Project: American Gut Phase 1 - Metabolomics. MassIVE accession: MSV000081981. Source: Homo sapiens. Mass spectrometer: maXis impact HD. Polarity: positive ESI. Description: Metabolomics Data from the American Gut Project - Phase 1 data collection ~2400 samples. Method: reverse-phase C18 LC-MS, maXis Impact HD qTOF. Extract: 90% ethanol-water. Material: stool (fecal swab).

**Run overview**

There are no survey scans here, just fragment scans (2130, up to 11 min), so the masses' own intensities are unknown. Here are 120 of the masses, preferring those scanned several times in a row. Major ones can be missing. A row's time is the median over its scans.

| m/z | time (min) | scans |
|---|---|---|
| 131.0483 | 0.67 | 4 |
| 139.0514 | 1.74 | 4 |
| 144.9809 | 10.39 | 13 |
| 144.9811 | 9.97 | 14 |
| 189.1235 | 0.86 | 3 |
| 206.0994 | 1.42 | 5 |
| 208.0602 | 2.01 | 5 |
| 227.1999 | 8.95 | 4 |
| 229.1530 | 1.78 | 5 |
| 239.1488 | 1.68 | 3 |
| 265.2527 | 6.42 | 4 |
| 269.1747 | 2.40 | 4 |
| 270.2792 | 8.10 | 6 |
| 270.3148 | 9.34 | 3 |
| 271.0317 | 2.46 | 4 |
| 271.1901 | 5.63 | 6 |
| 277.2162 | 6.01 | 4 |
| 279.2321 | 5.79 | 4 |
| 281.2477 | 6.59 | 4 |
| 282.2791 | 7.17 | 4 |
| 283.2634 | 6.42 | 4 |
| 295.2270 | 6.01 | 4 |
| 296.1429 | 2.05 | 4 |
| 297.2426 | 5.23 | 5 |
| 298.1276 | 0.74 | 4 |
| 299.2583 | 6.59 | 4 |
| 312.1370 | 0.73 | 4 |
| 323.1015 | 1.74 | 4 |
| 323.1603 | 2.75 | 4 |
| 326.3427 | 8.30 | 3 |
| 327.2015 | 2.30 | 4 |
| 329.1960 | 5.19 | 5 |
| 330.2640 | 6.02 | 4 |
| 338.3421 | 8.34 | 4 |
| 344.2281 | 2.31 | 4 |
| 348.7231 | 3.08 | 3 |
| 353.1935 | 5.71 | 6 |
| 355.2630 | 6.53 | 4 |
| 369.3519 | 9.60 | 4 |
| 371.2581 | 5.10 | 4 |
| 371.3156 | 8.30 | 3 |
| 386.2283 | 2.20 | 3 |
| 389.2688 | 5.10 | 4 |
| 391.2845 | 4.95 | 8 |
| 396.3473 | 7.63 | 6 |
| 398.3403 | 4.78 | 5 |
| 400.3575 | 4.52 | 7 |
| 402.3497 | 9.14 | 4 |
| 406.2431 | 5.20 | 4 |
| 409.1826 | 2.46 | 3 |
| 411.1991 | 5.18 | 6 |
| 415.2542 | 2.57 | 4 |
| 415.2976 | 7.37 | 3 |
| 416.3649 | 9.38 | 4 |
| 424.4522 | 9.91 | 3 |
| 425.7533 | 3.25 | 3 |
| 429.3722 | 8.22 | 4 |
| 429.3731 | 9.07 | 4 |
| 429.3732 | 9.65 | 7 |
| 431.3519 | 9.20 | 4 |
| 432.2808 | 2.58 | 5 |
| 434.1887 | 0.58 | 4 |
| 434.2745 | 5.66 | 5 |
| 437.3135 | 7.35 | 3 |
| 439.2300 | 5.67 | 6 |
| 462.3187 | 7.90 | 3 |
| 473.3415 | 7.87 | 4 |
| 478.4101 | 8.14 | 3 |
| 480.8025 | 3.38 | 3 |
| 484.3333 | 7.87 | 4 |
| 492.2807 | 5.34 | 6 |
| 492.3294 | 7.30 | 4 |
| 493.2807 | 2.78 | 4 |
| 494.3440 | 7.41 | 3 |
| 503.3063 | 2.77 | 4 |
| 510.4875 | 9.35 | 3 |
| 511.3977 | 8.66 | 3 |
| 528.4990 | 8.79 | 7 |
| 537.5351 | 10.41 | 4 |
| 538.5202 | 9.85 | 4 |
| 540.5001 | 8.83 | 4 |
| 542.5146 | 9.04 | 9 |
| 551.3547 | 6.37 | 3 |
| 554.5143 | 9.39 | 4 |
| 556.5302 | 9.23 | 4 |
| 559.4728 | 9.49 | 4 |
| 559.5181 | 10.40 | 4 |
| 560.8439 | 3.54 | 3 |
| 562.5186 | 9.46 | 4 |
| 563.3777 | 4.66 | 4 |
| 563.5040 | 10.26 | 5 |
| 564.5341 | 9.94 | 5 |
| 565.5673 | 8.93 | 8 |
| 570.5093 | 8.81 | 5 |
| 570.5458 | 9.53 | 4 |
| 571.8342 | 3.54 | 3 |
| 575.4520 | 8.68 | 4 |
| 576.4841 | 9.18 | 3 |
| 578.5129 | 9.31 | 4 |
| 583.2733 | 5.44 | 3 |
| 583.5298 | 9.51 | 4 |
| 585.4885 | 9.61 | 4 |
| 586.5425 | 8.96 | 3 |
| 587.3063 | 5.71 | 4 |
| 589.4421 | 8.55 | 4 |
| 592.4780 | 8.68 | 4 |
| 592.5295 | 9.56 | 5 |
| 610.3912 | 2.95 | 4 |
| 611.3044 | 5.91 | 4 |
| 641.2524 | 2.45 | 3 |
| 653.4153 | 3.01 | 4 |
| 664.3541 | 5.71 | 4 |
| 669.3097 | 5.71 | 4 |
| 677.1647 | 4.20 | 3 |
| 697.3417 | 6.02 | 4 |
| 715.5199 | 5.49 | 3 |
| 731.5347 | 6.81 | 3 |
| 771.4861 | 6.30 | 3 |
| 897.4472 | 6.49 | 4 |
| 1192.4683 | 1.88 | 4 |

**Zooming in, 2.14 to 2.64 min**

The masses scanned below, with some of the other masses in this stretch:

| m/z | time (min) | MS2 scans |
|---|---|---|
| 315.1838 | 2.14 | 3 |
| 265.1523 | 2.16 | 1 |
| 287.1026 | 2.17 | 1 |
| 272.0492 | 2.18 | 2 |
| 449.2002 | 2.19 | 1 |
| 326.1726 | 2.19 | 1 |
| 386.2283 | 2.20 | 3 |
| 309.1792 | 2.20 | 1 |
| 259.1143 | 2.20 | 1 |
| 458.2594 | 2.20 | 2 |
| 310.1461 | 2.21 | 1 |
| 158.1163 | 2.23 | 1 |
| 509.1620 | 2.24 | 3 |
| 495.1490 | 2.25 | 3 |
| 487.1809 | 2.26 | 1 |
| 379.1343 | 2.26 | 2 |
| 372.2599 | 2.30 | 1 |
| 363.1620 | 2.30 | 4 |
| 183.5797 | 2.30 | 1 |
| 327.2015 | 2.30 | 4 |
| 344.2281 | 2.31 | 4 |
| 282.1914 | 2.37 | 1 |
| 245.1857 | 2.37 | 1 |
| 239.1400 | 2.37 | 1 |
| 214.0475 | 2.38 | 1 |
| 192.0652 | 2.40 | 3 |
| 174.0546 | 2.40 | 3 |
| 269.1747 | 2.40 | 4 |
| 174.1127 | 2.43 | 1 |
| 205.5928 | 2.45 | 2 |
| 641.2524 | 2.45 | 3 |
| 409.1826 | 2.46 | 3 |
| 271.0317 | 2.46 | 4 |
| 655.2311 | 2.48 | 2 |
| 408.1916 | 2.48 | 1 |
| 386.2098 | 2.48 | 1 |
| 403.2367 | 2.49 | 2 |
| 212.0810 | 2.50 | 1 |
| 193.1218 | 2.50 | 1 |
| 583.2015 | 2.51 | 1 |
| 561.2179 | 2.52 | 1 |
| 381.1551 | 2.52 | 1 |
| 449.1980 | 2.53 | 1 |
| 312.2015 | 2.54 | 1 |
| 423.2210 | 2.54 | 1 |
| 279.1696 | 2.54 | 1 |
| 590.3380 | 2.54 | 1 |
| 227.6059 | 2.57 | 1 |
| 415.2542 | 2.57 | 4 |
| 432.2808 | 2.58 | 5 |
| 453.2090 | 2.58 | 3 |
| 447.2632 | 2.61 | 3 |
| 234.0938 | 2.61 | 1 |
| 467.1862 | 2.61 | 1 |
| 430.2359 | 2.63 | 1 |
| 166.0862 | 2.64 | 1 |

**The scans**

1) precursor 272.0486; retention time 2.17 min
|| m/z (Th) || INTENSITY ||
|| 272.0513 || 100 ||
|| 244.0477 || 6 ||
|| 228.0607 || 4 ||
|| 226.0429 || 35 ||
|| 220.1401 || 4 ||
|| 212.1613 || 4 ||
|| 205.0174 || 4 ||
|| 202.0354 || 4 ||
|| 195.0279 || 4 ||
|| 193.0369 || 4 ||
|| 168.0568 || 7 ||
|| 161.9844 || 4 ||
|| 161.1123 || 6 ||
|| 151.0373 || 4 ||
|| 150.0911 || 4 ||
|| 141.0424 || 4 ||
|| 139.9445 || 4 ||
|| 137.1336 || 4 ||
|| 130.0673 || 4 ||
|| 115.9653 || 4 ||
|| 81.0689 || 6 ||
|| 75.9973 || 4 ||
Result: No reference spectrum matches. Formula candidates: C13H10N3O2S+, score 0.08. Neutral losses: CH2O2 to 226.0429.

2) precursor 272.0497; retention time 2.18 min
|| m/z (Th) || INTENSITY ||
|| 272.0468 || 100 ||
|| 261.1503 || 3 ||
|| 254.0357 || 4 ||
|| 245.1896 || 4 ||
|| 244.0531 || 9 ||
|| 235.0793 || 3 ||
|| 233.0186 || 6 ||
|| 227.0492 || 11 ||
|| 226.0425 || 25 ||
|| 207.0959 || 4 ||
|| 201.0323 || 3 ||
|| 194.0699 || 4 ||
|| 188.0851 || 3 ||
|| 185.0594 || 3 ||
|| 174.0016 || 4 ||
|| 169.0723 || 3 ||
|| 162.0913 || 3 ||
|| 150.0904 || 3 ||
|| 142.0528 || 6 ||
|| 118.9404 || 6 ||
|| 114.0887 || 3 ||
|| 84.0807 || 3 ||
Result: Ion formula probably C13H10N3O2S+. This scan alone may not settle the call.

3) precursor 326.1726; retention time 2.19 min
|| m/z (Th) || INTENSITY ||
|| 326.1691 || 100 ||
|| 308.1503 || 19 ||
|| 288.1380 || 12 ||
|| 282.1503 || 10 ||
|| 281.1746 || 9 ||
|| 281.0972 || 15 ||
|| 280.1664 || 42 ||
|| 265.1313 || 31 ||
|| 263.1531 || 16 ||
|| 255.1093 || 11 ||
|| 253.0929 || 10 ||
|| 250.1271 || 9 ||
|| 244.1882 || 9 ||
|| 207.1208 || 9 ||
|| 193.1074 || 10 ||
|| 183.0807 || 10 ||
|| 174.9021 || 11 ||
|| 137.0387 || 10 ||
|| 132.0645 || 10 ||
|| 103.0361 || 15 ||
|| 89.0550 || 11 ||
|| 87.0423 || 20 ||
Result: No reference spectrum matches. No formula scored well. Neutral losses: CH2O2 to 280.1664. Small ions: 132.0645 C5H10NO3+.

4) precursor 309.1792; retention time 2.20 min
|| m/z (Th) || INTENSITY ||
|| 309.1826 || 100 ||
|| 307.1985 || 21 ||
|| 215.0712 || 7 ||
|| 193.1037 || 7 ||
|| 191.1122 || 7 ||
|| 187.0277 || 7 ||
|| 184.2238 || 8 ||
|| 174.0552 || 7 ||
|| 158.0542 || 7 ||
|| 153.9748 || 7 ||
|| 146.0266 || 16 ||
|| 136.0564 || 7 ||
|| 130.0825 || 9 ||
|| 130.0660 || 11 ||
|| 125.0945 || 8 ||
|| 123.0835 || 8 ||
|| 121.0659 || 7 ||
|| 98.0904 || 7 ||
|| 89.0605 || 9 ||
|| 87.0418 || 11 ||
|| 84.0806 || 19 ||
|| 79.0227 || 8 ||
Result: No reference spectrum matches. No formula scored well. Small ions: 84.0806 C5H10N+.

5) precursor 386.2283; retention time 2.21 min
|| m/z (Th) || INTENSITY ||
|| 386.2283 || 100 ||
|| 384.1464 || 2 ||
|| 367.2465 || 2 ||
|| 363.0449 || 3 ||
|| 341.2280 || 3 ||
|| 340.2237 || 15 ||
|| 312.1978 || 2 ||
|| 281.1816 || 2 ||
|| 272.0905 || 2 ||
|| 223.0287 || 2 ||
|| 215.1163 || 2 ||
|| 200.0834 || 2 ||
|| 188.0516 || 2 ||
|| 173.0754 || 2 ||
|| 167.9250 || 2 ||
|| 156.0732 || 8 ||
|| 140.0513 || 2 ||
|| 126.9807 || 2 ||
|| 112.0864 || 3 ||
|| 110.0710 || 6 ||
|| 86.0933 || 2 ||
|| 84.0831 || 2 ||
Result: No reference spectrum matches. No formula scored well. Small ions: 112.0864 C5H10N3+, 110.0710 C5H8N3+.

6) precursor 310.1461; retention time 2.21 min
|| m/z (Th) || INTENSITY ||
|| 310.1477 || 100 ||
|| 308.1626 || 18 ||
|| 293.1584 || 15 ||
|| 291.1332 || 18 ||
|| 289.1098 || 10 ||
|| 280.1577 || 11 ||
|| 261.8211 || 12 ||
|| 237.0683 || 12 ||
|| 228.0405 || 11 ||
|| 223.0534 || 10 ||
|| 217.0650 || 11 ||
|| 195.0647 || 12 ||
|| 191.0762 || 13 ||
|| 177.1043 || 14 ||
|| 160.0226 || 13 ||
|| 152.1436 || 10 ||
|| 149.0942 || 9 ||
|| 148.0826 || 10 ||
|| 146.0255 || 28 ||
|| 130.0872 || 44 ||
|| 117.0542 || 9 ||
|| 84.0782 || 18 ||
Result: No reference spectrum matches. No formula scored well. Small ions: 117.0542 C5H9O3+.

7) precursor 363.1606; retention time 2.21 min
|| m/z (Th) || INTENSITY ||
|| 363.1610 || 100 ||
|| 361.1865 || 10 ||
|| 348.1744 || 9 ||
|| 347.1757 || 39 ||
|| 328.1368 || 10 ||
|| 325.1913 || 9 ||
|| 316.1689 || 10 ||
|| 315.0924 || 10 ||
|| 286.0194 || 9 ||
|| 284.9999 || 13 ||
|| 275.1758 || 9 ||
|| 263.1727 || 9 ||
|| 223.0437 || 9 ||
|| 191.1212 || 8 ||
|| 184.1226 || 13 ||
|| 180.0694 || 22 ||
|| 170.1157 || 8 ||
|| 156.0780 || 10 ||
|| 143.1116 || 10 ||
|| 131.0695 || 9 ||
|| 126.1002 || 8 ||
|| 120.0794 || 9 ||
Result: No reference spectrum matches. No formula scored well.

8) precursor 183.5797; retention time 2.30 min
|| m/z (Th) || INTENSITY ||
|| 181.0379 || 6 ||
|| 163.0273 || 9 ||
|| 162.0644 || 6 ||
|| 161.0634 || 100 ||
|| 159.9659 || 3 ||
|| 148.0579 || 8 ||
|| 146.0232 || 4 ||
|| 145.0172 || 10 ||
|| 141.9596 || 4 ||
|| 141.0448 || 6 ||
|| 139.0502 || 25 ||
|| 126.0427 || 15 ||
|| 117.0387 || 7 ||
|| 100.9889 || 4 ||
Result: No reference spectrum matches. No formula scored well.

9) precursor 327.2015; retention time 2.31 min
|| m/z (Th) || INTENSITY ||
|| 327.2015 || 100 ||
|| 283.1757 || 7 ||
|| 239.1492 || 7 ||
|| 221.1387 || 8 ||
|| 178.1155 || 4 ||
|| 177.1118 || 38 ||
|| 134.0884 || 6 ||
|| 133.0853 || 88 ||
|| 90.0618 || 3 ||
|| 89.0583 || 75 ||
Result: Best structure, with high confidence: heptaethylene glycol, OCCOCCOCCOCCOCCOCCOCCO (C14H30O8, [M+H]+). Estimated probability 0.92. Class: Organooxygen compounds. This scan alone may not settle the call.
Annotated peaks: m/z 327.2015 precursor; m/z 133.0853 C6H13O3+ from *CCOCCOCCO
Chance of each structure for C14H30O8 [M+H]+: heptaethylene glycol, OCCOCCOCCOCCOCCOCCOCCO 0.92; other 0.08

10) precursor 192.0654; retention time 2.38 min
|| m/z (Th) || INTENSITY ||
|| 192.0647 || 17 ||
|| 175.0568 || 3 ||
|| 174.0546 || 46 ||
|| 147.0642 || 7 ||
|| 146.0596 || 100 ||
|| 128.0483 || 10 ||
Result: [M+H]+ of C10H9NO3, probably (2-oxo-2,3-dihydro-1H-indol-3-yl)acetic acid, O=C(O)CC1C(O)=Nc2ccccc21. Estimated probability 0.78. Class: Indoles and derivatives.
Annotated peaks: m/z 192.0647 precursor; m/z 174.0546 C10H8NO2+ (loss of H2O); m/z 146.0596 C9H8NO+ (loss of CH2O2); m/z 128.0483 C9H6N+ (loss of CH2O2 + H2O)
Chance of each structure for C10H9NO3 [M+H]+: (2-oxo-2,3-dihydro-1H-indol-3-yl)acetic acid, O=C(O)CC1C(O)=Nc2ccccc21 0.78; 4-hydroxy-1,2-dihydroquinoline-2-carboxylic acid, O=C(O)C1C=C(O)c2ccccc2N1 0.03; other 0.19

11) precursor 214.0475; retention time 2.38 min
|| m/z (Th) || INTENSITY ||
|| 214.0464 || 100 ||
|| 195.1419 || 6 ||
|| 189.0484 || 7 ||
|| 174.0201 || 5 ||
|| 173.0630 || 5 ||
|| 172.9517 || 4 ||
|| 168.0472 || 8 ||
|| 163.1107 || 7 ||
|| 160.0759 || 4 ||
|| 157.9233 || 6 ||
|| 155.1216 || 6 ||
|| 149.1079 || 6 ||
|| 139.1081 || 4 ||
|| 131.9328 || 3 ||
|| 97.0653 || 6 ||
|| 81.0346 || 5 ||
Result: Comes out with scan 10, and the two masses fit one molecule, C10H9NO3, as [M+H]+ there and [M+Na]+ here. The ion is then C10H9NNaO3+.

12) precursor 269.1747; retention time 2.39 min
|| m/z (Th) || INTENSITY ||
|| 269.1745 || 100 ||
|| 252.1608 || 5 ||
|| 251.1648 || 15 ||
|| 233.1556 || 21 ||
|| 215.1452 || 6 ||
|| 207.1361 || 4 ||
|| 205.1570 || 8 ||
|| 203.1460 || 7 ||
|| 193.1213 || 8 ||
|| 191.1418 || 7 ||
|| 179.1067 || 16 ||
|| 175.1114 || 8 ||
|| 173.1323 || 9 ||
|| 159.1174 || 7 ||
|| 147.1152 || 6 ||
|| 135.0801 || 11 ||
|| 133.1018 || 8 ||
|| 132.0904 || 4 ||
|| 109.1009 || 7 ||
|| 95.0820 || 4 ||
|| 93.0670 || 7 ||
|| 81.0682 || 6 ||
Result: The ion is C15H25O4+. This scan alone may not settle the call.

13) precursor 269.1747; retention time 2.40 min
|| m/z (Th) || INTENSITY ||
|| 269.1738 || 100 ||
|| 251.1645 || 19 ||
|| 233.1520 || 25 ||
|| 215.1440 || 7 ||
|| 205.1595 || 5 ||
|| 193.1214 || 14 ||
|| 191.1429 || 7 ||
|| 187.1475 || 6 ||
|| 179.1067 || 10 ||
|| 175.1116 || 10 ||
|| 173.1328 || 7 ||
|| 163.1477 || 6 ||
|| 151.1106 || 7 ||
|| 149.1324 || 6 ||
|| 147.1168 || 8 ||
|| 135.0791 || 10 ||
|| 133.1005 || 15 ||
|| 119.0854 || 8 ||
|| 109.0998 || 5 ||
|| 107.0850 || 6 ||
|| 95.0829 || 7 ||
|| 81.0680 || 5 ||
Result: C15H25O4+; most likely C15H24O4 as [M+H]+. No structure assigned. Estimated probability 0.86.
Annotated peaks: m/z 269.1738 precursor; m/z 233.1520 C15H21O2+ (loss of 2 H2O); m/z 193.1214 C12H17O2+ (loss of C3H8O2); m/z 191.1429 C13H19O+ (loss of C2H6O3); m/z 187.1475 C14H19+; m/z 179.1067 C11H15O2+ (loss of C4H10O2); m/z 175.1116 C12H15O+; m/z 173.1328 C13H17+; m/z 163.1477 C12H19+ (loss of C3H6O4); m/z 151.1106 C10H15O+ (loss of C5H10O3); m/z 149.1324 C11H17+ (loss of C4H8O4); m/z 147.1168 C11H15+ (loss of C4H10O4); m/z 135.0791 C9H11O+ (loss of C6H14O3); m/z 133.1005 C10H13+ (loss of C5H12O4); m/z 119.0854 C9H11+ (loss of C6H14O4); m/z 109.0998 C8H13+ (loss of C7H12O4); m/z 107.0850 C8H11+ (loss of C7H14O4)
Chance of each structure for C15H24O4 [M+H]+: Deoxydihydro-artemisinin, CC1CCC2C(C)C(O)OC3OC4(C)CCC1C32O4 0.10; CC1CCC2C(C)COC3OC4(C)CCC1C32OO4 0.03; other 0.87

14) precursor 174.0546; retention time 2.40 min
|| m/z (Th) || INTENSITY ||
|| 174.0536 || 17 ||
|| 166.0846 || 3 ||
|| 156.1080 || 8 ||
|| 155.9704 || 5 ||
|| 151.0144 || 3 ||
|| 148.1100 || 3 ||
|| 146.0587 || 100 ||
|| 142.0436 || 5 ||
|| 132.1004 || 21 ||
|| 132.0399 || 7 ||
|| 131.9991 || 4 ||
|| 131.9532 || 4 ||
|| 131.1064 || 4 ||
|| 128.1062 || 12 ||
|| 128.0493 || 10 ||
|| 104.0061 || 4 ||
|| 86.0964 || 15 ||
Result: Appears at about the same time as scan 10, and together they fit one molecule, C10H9NO3, as [M+H]+ there and [M+H-H2O]+ here. That would make the ion C10H8NO2+.
Annotated peaks: m/z 174.0536 precursor; m/z 146.0587 C9H8NO+ (loss of CO); m/z 128.0493 C9H6N+ (loss of CH2O2)

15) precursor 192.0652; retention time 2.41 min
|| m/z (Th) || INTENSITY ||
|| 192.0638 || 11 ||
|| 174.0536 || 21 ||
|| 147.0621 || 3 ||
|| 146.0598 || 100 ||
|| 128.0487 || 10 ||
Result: [M+H]+ of C10H9NO3, probably (2-oxo-2,3-dihydro-1H-indol-3-yl)acetic acid, O=C(O)CC1C(O)=Nc2ccccc21. Estimated probability 0.78. Class: Indoles and derivatives.
Annotated peaks: m/z 192.0638 precursor; m/z 174.0536 C10H8NO2+ (loss of H2O); m/z 146.0598 C9H8NO+ (loss of CH2O2); m/z 128.0487 C9H6N+ (loss of CH2O2 + H2O)
Chance of each structure for C10H9NO3 [M+H]+: (2-oxo-2,3-dihydro-1H-indol-3-yl)acetic acid, O=C(O)CC1C(O)=Nc2ccccc21 0.78; 4-hydroxy-1,2-dihydroquinoline-2-carboxylic acid, O=C(O)C1C=C(O)c2ccccc2N1 0.03; other 0.19

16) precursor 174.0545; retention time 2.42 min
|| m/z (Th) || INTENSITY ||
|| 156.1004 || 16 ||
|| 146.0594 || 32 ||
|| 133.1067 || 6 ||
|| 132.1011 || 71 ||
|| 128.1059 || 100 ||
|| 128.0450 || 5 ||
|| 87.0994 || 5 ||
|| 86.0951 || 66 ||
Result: Comes out with scan 10, and the two masses fit one molecule, C10H9NO3, as [M+H]+ there and [M+H-H2O]+ here. That would make the ion C10H8NO2+.

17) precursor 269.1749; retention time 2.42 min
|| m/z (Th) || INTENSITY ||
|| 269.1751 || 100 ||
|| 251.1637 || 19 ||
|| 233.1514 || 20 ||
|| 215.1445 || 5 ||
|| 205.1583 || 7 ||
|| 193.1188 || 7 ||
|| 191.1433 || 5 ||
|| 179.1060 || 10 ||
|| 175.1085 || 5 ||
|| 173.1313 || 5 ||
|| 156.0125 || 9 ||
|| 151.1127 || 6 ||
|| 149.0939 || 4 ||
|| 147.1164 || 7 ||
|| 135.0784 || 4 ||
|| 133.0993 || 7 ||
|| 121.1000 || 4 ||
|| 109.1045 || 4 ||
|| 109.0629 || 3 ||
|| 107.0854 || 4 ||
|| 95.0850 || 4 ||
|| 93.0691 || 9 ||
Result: C15H25O4+; most likely C15H24O4 as [M+H]+. No structure assigned.

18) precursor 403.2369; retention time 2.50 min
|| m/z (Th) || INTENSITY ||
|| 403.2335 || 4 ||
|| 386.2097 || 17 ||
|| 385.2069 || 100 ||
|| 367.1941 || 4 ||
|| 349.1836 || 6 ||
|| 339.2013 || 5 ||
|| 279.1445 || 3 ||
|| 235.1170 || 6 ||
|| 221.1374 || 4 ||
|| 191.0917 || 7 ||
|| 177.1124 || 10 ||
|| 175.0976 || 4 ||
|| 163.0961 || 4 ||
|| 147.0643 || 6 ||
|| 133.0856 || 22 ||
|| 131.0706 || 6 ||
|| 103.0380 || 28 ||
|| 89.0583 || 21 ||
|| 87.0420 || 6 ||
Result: Likely magnesium adduct ion: MgC14H36N4O6Na+. Estimated probability 0.73.

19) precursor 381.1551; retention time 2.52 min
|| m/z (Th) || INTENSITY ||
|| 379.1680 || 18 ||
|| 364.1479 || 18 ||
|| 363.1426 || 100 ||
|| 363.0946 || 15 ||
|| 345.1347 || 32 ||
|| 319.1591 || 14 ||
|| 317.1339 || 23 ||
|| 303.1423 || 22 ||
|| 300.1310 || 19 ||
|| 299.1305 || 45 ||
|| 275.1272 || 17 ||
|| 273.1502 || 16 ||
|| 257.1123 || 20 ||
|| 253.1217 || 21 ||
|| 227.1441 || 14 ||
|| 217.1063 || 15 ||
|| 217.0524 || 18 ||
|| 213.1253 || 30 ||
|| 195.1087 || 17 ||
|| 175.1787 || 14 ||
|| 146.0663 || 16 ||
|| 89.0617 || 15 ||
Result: Ion formula probably C19H25O8+. This scan alone may not settle the call.

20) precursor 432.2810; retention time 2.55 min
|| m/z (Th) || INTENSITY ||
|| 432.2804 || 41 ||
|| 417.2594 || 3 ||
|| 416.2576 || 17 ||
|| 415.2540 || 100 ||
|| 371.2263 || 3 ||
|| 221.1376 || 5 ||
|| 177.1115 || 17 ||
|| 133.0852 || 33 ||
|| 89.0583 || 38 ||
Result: [M+NH4]+ of C18H38O10, probably Nonaethylene glycol, OCCOCCOCCOCCOCCOCCOCCOCCOCCO. Estimated probability 0.87. Class: Organooxygen compounds.
Annotated peaks: m/z 432.2804 precursor; m/z 415.2540 C18H39O10+ (loss of NH3); m/z 221.1376 C10H21O5+ from *CCOCCOCCOCCOCCO; m/z 133.0852 C6H13O3+ from *CCOCCOCCO
Chance of each structure for C18H38O10 [M+NH4]+: Nonaethylene glycol, OCCOCCOCCOCCOCCOCCOCCOCCOCCO 0.87; other 0.13

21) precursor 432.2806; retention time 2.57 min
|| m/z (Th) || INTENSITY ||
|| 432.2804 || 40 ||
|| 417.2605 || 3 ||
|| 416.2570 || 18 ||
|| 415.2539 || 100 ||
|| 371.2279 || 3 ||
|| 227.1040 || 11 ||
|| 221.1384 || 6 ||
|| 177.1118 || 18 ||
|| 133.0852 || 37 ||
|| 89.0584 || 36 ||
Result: [M+NH4]+ of C18H38O10, probably Nonaethylene glycol, OCCOCCOCCOCCOCCOCCOCCOCCOCCO. Estimated probability 0.87. Class: Organooxygen compounds.
Annotated peaks: m/z 432.2804 precursor; m/z 415.2539 C18H39O10+ (loss of NH3); m/z 221.1384 C10H21O5+ from *CCOCCOCCOCCOCCO; m/z 133.0852 C6H13O3+ from *CCOCCOCCO; m/z 89.0584 C4H9O2+ from *CCOCCO
Chance of each structure for C18H38O10 [M+NH4]+: Nonaethylene glycol, OCCOCCOCCOCCOCCOCCOCCOCCOCCO 0.87; other 0.13

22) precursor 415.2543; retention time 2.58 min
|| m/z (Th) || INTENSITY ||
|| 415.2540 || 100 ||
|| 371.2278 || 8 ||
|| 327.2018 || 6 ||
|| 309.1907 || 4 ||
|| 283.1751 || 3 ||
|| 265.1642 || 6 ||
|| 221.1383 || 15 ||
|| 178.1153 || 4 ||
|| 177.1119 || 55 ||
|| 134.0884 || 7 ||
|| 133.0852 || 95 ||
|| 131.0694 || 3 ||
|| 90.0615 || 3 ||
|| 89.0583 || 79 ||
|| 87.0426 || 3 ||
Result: Elutes with scan 20, and together they fit one molecule, C18H38O10, as [M+NH4]+ there and [M+H]+ here. Putatively Nonaethylene glycol (C18H38O10, [M+H]+): OCCOCCOCCOCCOCCOCCOCCOCCOCCO. Belongs to Organic oxygen compounds > Organooxygen compounds.
Annotated peaks: m/z 415.2540 precursor; m/z 371.2278 C16H35O9+ (loss of C2H4O); m/z 309.1907 C14H29O7+ from *CCOCCOCCOCCOCCOCCOCCO; m/z 283.1751 C12H27O7+ from *OCCOCCOCCOCCOCCOCCO; m/z 265.1642 C12H25O6+ from *CCOCCOCCOCCOCCOCCO; m/z 221.1383 C10H21O5+ from *CCOCCOCCOCCOCCO; m/z 133.0852 C6H13O3+ from *CCOCCOCCO; m/z 131.0694 C6H11O3+

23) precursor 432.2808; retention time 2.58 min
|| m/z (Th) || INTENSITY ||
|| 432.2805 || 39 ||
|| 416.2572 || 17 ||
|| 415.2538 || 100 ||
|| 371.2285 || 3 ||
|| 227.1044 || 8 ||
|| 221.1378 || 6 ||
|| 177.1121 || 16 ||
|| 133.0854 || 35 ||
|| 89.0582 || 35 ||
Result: [M+NH4]+ of C18H38O10, probably Nonaethylene glycol, OCCOCCOCCOCCOCCOCCOCCOCCOCCO. Estimated probability 0.87. Class: Organooxygen compounds.
Annotated peaks: m/z 432.2805 precursor; m/z 415.2538 C18H39O10+ (loss of NH3); m/z 221.1378 C10H21O5+ from *CCOCCOCCOCCOCCO; m/z 133.0854 C6H13O3+ from *CCOCCOCCO
Chance of each structure for C18H38O10 [M+NH4]+: Nonaethylene glycol, OCCOCCOCCOCCOCCOCCOCCOCCOCCO 0.87; other 0.13

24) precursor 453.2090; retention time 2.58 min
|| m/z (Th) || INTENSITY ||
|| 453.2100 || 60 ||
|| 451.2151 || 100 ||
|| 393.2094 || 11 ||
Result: Elutes with scan 20, and the two masses fit one molecule, C18H38O10, as [M+NH4]+ there and [M+K]+ here. That would make the ion C18H38KO10+.

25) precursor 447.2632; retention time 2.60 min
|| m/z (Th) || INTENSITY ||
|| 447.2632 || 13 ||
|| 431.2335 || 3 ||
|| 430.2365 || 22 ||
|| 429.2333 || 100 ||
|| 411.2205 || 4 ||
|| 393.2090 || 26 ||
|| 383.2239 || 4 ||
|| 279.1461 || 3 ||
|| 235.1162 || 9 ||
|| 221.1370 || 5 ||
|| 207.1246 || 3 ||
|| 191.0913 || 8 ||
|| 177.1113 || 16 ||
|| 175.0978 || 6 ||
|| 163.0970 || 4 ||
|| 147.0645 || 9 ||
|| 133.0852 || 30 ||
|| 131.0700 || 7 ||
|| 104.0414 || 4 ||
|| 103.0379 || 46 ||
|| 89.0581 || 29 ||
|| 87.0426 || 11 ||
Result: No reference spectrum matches. No formula scored well. Small ions: 133.0852 C6H13O3+, 131.0700 C6H11O3+.

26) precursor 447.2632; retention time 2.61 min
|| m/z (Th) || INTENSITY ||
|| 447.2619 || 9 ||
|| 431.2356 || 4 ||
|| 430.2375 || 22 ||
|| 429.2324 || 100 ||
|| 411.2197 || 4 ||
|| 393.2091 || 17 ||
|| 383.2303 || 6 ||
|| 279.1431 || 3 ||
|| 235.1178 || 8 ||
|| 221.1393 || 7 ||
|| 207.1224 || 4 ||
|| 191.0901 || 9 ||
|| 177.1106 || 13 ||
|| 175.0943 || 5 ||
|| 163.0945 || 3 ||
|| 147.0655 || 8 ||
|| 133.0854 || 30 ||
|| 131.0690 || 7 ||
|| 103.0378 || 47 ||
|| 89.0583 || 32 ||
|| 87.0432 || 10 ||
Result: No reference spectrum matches. No formula scored well. Small ions: 133.0854 C6H13O3+, 87.0432 C4H7O2+.

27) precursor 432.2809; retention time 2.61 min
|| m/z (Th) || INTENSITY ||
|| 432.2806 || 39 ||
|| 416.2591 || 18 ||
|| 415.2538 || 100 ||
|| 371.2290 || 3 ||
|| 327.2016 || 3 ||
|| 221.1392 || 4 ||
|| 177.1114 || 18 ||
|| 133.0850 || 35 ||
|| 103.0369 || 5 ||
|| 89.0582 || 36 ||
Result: [M+NH4]+ of C18H38O10, probably Nonaethylene glycol, OCCOCCOCCOCCOCCOCCOCCOCCOCCO. Estimated probability 0.87. Class: Organooxygen compounds.
Annotated peaks: m/z 432.2806 precursor; m/z 415.2538 C18H39O10+ (loss of NH3); m/z 133.0850 C6H13O3+ from *CCOCCOCCO
Chance of each structure for C18H38O10 [M+NH4]+: Nonaethylene glycol, OCCOCCOCCOCCOCCOCCOCCOCCOCCO 0.87; other 0.13

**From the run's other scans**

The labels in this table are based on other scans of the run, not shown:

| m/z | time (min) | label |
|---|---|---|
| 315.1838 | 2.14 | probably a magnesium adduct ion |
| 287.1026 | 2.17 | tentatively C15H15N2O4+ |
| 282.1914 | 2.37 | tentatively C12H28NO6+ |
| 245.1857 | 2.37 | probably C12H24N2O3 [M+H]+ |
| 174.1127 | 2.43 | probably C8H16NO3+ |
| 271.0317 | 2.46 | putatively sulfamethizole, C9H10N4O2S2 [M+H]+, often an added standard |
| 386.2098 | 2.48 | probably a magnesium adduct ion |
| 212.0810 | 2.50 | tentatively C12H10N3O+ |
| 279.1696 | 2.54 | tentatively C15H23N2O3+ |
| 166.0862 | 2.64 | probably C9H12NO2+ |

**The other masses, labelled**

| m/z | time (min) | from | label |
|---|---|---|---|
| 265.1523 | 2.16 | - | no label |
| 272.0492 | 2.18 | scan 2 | tentatively C13H10N3O2S+ |
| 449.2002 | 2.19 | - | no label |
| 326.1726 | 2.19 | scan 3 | no label |
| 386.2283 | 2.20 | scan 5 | no label |
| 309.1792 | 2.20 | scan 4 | no label |
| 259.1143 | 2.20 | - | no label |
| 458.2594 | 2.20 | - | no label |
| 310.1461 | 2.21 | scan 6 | no label |
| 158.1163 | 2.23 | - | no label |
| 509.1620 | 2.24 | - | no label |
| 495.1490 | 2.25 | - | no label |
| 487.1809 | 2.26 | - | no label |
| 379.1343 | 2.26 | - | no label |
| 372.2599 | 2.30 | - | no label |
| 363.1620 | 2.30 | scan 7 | no label |
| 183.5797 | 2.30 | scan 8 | no label |
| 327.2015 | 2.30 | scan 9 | likely heptaethylene glycol, C14H30O8 [M+H]+, usually a lab contaminant |
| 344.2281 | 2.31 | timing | probably [M+NH4]+ of the molecule that gives 327.2015 (likely heptaethylene glycol), usually a lab contaminant |
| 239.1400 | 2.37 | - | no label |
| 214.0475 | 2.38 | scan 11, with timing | probably [M+Na]+ of the molecule that gives 192.0652 (likely (2-oxo-2,3-dihydro-1H-indol-3-yl)acetic acid) |
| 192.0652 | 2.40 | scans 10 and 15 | likely (2-oxo-2,3-dihydro-1H-indol-3-yl)acetic acid, C10H9NO3 [M+H]+ |
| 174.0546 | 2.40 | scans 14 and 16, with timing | probably [M+H-H2O]+ of the molecule that gives 192.0652 (likely (2-oxo-2,3-dihydro-1H-indol-3-yl)acetic acid) |
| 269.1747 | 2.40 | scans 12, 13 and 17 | probably C15H24O4 [M+H]+ |
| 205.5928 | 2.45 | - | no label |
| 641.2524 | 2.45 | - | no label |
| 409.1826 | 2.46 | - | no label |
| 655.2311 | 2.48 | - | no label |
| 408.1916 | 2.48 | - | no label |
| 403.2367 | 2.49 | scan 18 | probably a magnesium adduct ion |
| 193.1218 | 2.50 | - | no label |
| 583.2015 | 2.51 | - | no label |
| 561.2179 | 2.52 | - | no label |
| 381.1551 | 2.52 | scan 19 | tentatively C19H25O8+ |
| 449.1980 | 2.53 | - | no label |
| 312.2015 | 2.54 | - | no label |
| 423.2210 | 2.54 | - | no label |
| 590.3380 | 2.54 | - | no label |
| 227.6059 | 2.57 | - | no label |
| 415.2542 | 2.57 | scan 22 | putatively Nonaethylene glycol, C18H38O10 [M+H]+, usually a lab contaminant |
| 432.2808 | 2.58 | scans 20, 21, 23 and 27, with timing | probably [M+NH4]+ of the molecule that gives 415.2542 (putatively Nonaethylene glycol), usually a lab contaminant |
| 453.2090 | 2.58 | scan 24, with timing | probably [M+K]+ of the molecule that gives 415.2542 (putatively Nonaethylene glycol), usually a lab contaminant |
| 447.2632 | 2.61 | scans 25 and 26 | no label |
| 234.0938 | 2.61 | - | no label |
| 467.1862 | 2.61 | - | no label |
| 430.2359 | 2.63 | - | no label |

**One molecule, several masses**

- At 2.30 min, 2 masses probably come from one molecule, likely heptaethylene glycol (C14H30O8), usually a lab contaminant: 327.2015 [M+H]+ and 344.2281 [M+NH4]+.
- At 2.40 min, 3 masses probably come from one molecule, likely (2-oxo-2,3-dihydro-1H-indol-3-yl)acetic acid (C10H9NO3): 192.0652 [M+H]+, 214.0475 [M+Na]+ and 174.0546 [M+H-H2O]+.
- At 2.57 min, 3 masses probably come from one molecule, putatively Nonaethylene glycol (C18H38O10), usually a lab contaminant: 415.2542 [M+H]+, 432.2808 [M+NH4]+ and 453.2090 [M+K]+.